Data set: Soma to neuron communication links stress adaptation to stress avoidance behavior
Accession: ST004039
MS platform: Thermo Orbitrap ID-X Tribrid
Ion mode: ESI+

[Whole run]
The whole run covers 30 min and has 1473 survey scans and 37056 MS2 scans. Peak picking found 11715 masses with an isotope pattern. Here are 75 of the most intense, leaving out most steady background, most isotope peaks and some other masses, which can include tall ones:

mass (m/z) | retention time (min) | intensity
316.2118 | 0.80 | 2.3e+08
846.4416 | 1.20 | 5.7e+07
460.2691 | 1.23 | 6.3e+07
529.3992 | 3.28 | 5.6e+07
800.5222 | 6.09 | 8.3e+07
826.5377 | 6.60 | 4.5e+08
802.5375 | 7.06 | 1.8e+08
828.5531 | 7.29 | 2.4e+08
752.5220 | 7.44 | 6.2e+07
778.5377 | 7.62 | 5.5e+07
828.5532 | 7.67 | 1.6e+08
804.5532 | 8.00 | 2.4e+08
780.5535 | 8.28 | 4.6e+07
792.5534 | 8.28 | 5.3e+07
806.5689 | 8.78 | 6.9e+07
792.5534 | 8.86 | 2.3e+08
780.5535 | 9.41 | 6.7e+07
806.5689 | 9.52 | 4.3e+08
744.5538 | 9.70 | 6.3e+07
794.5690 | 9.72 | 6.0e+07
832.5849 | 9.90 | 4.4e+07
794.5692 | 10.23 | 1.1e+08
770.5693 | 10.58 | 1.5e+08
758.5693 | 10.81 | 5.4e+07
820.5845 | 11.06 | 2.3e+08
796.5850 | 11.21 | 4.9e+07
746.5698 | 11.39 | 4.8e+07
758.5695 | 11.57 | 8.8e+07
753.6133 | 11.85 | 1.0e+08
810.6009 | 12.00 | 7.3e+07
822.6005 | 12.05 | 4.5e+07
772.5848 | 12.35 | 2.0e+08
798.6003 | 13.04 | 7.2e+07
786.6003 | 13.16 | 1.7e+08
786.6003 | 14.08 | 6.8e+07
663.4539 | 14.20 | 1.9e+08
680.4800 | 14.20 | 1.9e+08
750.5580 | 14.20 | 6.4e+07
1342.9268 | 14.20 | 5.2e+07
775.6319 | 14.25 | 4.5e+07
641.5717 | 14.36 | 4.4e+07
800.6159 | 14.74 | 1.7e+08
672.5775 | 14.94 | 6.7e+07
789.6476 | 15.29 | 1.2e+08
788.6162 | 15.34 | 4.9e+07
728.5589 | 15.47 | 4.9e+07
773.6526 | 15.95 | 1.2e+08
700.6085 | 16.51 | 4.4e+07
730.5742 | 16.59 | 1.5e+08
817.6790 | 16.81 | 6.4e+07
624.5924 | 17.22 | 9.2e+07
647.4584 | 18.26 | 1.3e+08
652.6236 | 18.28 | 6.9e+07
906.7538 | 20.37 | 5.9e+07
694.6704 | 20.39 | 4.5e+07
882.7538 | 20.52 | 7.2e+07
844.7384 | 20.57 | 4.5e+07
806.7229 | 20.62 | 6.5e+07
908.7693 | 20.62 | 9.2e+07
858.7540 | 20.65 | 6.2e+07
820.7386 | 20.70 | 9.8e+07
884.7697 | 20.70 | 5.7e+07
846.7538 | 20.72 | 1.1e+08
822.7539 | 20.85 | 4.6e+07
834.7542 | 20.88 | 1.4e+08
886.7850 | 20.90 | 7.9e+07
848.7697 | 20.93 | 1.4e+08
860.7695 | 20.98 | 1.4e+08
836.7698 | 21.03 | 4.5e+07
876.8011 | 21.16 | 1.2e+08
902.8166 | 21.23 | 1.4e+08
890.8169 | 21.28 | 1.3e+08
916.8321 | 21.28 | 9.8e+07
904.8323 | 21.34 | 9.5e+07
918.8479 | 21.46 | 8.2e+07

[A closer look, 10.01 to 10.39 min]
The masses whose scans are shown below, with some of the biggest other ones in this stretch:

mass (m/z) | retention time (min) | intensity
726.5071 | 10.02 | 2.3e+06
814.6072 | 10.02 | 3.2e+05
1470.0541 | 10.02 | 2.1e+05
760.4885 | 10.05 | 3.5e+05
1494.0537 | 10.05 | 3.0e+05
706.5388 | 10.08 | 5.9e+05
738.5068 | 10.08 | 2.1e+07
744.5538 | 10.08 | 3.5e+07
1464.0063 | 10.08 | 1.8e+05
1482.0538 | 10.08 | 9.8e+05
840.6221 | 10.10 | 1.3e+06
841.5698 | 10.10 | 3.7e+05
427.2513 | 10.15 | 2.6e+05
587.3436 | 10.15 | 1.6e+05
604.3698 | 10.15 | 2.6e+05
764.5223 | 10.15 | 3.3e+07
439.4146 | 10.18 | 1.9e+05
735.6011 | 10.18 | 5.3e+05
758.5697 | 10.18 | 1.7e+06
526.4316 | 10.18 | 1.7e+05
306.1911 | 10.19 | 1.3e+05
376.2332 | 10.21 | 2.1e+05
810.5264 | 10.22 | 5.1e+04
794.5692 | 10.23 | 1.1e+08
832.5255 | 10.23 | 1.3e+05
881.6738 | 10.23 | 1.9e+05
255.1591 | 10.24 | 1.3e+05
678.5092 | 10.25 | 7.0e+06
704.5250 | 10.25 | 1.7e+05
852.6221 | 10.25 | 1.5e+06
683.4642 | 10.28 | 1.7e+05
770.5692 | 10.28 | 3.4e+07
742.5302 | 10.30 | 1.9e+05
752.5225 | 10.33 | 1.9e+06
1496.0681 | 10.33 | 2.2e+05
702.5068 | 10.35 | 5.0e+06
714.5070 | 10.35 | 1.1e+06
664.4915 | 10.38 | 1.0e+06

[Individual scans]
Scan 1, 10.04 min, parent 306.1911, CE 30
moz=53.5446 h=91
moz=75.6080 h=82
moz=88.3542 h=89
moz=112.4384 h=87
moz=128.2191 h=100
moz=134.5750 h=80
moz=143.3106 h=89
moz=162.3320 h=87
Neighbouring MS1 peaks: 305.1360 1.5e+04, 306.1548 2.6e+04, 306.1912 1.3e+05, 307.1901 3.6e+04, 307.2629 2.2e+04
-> Composition C14H28NO6+; not identified further. Another ion of the same compound would help confirm this. Much of the strong signal is not assigned to this ion.

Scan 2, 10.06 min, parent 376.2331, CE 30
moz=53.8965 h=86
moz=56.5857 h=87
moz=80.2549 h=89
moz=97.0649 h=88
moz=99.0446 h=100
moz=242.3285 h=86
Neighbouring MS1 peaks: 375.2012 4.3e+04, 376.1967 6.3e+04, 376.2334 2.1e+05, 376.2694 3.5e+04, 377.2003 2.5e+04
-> Tentative composition C18H34NO7+. A better scan would help confirm this. Much of the strong signal is not assigned to this ion.

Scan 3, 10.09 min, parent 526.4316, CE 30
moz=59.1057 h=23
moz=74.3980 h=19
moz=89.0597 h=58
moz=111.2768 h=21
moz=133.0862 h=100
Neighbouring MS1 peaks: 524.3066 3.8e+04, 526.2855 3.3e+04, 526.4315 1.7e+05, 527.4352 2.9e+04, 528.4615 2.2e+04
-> C27H60NO8+; most likely C27H56O8 as [M+NH4]+. No structure assigned. (p = 0.86). Class: Organooxygen compounds. A better scan would help confirm this.
Possible structures for C27H56O8 [M+NH4]+ (probability):
- CCCCCCCCCCCCCOCCOCCOCCOCCOCCOCCOCCO 22%
- CC(C)CCCCCCCCCCOCCOCCOCCOCCOCCOCCOCCO 6%
- CCCCCCCCCCCC(C)OCCOCCOCCOCCOCCOCCOCCO (in silico) 3%
- none of these 69%

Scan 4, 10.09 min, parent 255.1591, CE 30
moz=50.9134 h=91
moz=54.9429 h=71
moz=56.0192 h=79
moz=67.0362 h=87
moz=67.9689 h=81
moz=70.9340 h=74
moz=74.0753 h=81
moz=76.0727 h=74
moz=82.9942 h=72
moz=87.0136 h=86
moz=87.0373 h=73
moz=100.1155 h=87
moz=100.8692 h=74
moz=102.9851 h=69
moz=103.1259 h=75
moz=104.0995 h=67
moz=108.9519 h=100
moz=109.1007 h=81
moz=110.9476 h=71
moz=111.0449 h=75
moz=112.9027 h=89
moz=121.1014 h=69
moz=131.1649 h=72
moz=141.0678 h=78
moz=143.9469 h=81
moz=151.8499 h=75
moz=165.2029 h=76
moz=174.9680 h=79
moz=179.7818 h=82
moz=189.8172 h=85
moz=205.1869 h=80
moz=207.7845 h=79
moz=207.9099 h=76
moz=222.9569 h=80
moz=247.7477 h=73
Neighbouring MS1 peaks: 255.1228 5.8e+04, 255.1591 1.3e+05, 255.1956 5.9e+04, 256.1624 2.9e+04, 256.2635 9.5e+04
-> Tentative composition C14H23O4+. A better scan would help confirm this. Much of the strong signal is not assigned to this ion. The spectrum may be mixed.

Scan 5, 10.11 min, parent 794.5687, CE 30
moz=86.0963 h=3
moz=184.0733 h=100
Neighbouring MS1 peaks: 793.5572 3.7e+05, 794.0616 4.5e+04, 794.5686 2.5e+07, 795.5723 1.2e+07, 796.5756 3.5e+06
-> C45H81NO8P+; most likely C45H80NO8P as [M+H]+. No structure assigned. (p = 1.00). Class: Glycerophospholipids.
Annotated peaks:
- 184.0733: C5H15NO4P+

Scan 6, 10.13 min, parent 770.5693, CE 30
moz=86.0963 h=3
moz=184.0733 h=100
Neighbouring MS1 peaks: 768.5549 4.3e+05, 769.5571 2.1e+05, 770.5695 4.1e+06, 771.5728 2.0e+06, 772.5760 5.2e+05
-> C43H81NO8P+; most likely C43H80NO8P as [M+H]+. No structure assigned. (p = 0.98). Class: Glycerophospholipids.
Annotated peaks:
- 184.0733: C5H15NO4P+

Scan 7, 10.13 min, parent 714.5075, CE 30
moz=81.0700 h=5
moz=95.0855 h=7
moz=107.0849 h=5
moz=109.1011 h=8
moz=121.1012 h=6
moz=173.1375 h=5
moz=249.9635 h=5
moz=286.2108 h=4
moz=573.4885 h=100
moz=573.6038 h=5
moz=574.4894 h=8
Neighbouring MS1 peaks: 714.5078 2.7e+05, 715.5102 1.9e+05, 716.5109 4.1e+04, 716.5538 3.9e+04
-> [M+H]+ of PE 34:3, C39H72NO8P (rule-based lipid annotation). Sum composition; the individual chains are not resolved.
Annotated peaks:
- 573.4885: C37H65O4+
- 121.1012: C9H13+
- 109.1011: C8H13+
- 107.0849: C8H11+
- 95.0855: C7H11+
- 81.0700: C6H9+

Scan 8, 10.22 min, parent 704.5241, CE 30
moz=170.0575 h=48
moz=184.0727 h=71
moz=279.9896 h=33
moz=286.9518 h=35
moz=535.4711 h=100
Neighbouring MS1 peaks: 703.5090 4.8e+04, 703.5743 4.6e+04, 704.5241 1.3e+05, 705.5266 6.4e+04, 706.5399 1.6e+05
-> [M+H]+ of PC 30:1, C38H74NO8P (rule-based lipid annotation).
Annotated peaks:
- 535.4711: C34H63O4+
- 184.0727: C5H15NO4P+
- 170.0575: C4H13NO4P+

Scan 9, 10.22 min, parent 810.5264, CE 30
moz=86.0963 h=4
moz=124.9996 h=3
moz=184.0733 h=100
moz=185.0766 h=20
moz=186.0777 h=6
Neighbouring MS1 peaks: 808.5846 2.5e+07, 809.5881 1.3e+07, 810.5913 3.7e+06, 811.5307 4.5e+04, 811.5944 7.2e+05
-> Composition C44H77NO10P+; not identified further. (p = 1.00).
Annotated peaks:
- 184.0733: C5H15NO4P+
- 86.0963: C5H12N+
Possible structures (probability):
- CCCCCCCCCCCCCCCC(=O)OCC(COP(=O)([O-])OCC[N+](C)(C)C)OC(=O)CCCC=CCC1C=CC(=O)C1=CC1OC1CCCCC as [M+H]+ 10%
- CCCCCC(=O)C=CC=CCCCCCCCC(=O)OCC(COP(=O)(O)OCC[N+](C)(C)C)OC(=O)CCCCCCCCc1oc(CCC)c(C)c1C as [M+H]+ 9%
- CCC=CCC(O)C=CC=CCCCCCCCC(=O)OC(COC(=O)CCCCCCCCc1oc(CCC)c(C)c1C)COP(=O)(O)OCC[N+](C)(C)C as [M+H]+ 7%
- CCC=CCC=CC=CC(O)CCCCCCCC(=O)OC(COC(=O)CCCCCCCCc1oc(CCC)c(C)c1C)COP(=O)(O)OCC[N+](C)(C)C as [M+H]+ 7%
- CCCCCC=CC=CC(=O)CCCCCCCC(=O)OCC(COP(=O)(O)OCC[N+](C)(C)C)OC(=O)CCCCCCCCc1oc(CCC)c(C)c1C as [M+H]+ 7%
- none of these 60%

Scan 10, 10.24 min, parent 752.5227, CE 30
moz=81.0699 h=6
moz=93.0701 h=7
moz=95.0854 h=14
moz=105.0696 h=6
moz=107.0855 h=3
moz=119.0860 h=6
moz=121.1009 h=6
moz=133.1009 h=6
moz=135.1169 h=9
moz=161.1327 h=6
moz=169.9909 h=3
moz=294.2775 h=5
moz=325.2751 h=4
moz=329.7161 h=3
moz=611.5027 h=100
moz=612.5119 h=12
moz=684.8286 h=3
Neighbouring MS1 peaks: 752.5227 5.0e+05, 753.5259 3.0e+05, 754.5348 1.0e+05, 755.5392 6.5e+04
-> Lipid: PE 37:5 (C42H74NO8P, [M+H]+). Only the total of carbons and double bonds is known.
Annotated peaks:
- 612.5119: C36H71NO4P+
- 611.5027: C40H67O4+
- 161.1327: C12H17+
- 135.1169: C10H15+
- 133.1009: C10H13+
- 121.1009: C9H13+
- 119.0860: C9H11+
- 105.0696: C8H9+
- 95.0854: C7H11+
- 93.0701: C7H9+
- 81.0699: C6H9+

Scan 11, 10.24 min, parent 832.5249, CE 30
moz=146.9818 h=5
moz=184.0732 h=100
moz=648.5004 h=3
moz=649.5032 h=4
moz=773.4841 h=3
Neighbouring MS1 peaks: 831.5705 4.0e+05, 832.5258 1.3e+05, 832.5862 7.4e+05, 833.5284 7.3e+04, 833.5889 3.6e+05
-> Appears at about the same time as scan 5, and together they fit one molecule, C45H80NO8P, as [M+H]+ there and [M+K]+ here. So this ion is probably C45H80KNO8P+.

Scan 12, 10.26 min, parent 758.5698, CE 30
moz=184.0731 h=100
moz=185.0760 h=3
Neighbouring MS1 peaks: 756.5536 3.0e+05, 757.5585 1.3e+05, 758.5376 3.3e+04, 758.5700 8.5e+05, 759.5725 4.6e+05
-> Level 3: PC 34:2 | C42H80NO8P | [M+H]+.
Annotated peaks:
- 184.0731: C5H15NO4P+

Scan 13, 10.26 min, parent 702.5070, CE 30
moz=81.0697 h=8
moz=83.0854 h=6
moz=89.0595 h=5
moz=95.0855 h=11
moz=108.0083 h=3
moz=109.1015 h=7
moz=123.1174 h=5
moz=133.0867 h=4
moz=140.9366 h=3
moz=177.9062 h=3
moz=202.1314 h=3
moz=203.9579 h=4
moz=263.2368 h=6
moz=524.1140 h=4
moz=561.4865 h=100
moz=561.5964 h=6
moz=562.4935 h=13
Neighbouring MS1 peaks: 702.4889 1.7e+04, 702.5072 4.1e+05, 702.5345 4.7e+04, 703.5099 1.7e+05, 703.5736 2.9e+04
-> [M+H]+ of PE 33:2, C38H72NO8P (rule-based lipid annotation). Sum composition; the individual chains are not resolved.
Annotated peaks:
- 562.4935: C32H69NO4P+
- 561.4865: C36H65O4+
- 263.2368: C18H31O+
- 123.1174: C9H15+
- 109.1015: C8H13+
- 95.0855: C7H11+
- 83.0854: C6H11+
- 81.0697: C6H9+

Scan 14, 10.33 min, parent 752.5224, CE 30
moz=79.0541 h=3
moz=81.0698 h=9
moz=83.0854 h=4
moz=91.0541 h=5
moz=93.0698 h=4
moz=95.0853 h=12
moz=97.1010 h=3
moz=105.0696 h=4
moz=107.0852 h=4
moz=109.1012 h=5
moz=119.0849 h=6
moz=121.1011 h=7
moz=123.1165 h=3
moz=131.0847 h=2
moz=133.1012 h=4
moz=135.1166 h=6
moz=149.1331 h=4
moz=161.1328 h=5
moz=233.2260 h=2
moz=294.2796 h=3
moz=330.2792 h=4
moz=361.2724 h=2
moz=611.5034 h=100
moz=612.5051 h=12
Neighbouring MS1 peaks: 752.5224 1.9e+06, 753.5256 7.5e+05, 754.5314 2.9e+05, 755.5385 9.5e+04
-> [M+H]+ of PE 37:5, C42H74NO8P (rule-based lipid annotation). Sum composition; the individual chains are not resolved.
Annotated peaks:
- 611.5034: C40H67O4+
- 330.2792: C22H36NO+
- 161.1328: C12H17+
- 149.1331: C11H17+
- 135.1166: C10H15+
- 133.1012: C10H13+
- 121.1011: C9H13+
- 119.0849: C9H11+
- 109.1012: C8H13+
- 107.0852: C8H11+
- 95.0853: C7H11+
- 93.0698: C7H9+
- 91.0541: C7H7+
- 81.0698: C6H9+

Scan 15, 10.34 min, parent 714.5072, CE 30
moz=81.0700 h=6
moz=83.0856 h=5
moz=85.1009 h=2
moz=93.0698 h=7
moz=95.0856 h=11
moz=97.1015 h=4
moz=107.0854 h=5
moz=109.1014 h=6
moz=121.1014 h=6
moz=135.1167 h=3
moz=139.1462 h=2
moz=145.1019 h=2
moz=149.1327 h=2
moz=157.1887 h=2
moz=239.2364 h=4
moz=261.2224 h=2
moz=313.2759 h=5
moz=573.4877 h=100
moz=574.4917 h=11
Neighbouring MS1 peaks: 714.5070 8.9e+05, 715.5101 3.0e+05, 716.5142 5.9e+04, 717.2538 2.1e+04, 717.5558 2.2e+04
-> Level 3: PE 34:3 | C39H72NO8P | [M+H]+. Only the total of carbons and double bonds is known.
Annotated peaks:
- 573.4877: C37H65O4+
- 239.2364: C16H31O+
- 121.1014: C9H13+
- 109.1014: C8H13+
- 107.0854: C8H11+
- 95.0856: C7H11+
- 93.0698: C7H9+
- 83.0856: C6H11+
- 81.0700: C6H9+

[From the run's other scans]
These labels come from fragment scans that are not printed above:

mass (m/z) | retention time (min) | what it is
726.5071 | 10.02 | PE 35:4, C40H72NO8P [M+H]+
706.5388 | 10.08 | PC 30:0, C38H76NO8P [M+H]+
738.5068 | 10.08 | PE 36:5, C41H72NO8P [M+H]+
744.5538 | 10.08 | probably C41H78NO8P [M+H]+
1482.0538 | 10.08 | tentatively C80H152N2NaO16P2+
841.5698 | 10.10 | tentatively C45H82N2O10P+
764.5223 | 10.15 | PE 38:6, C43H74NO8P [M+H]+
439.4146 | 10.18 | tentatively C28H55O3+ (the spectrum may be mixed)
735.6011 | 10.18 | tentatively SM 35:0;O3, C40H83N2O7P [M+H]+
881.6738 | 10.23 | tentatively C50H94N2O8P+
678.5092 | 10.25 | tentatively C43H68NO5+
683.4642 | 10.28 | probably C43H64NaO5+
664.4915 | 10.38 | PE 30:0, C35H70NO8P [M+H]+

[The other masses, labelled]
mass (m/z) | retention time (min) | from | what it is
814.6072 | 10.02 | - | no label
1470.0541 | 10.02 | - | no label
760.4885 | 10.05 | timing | probably [M+Na]+ of the molecule that gives 738.5068 (PE 36:5)
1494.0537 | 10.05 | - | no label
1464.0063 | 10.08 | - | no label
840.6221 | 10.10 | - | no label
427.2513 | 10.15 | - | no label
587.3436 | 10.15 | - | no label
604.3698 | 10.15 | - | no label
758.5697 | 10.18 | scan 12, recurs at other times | PC 34:2, C42H80NO8P [M+H]+ (perhaps background, or a peak's tail)
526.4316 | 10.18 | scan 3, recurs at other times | probably C27H56O8 [M+NH4]+ (perhaps background, or a peak's tail)
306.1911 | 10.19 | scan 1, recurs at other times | probably C14H28NO6+ (the spectrum may be mixed) (perhaps background, or a peak's tail)
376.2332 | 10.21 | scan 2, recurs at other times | tentatively C18H34NO7+ (the spectrum may be mixed) (perhaps background, or a peak's tail)
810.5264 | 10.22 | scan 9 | C44H77NO10P+
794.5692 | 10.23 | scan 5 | probably C45H80NO8P [M+H]+
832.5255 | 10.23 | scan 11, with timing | probably [M+K]+ of the molecule that gives 794.5692 (C45H80NO8P)
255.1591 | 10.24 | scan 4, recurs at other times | tentatively C14H23O4+ (the spectrum may be mixed) (perhaps background, or a peak's tail)
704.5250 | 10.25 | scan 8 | PC 30:1, C38H74NO8P [M+H]+
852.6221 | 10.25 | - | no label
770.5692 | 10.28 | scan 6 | probably C43H80NO8P [M+H]+
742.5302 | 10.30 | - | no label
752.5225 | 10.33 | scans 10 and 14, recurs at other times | PE 37:5, C42H74NO8P [M+H]+ (perhaps background, or a peak's tail)
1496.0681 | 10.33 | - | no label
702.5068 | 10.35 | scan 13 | PE 33:2, C38H72NO8P [M+H]+
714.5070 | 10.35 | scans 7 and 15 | PE 34:3, C39H72NO8P [M+H]+

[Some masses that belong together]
- At 10.08 min, 2 masses probably come from one molecule, PE 36:5 (C41H72NO8P): 738.5068 [M+H]+ and 760.4885 [M+Na]+.
- At 10.23 min, 2 masses probably come from one molecule, C45H80NO8P: 794.5692 [M+H]+ and 832.5255 [M+K]+.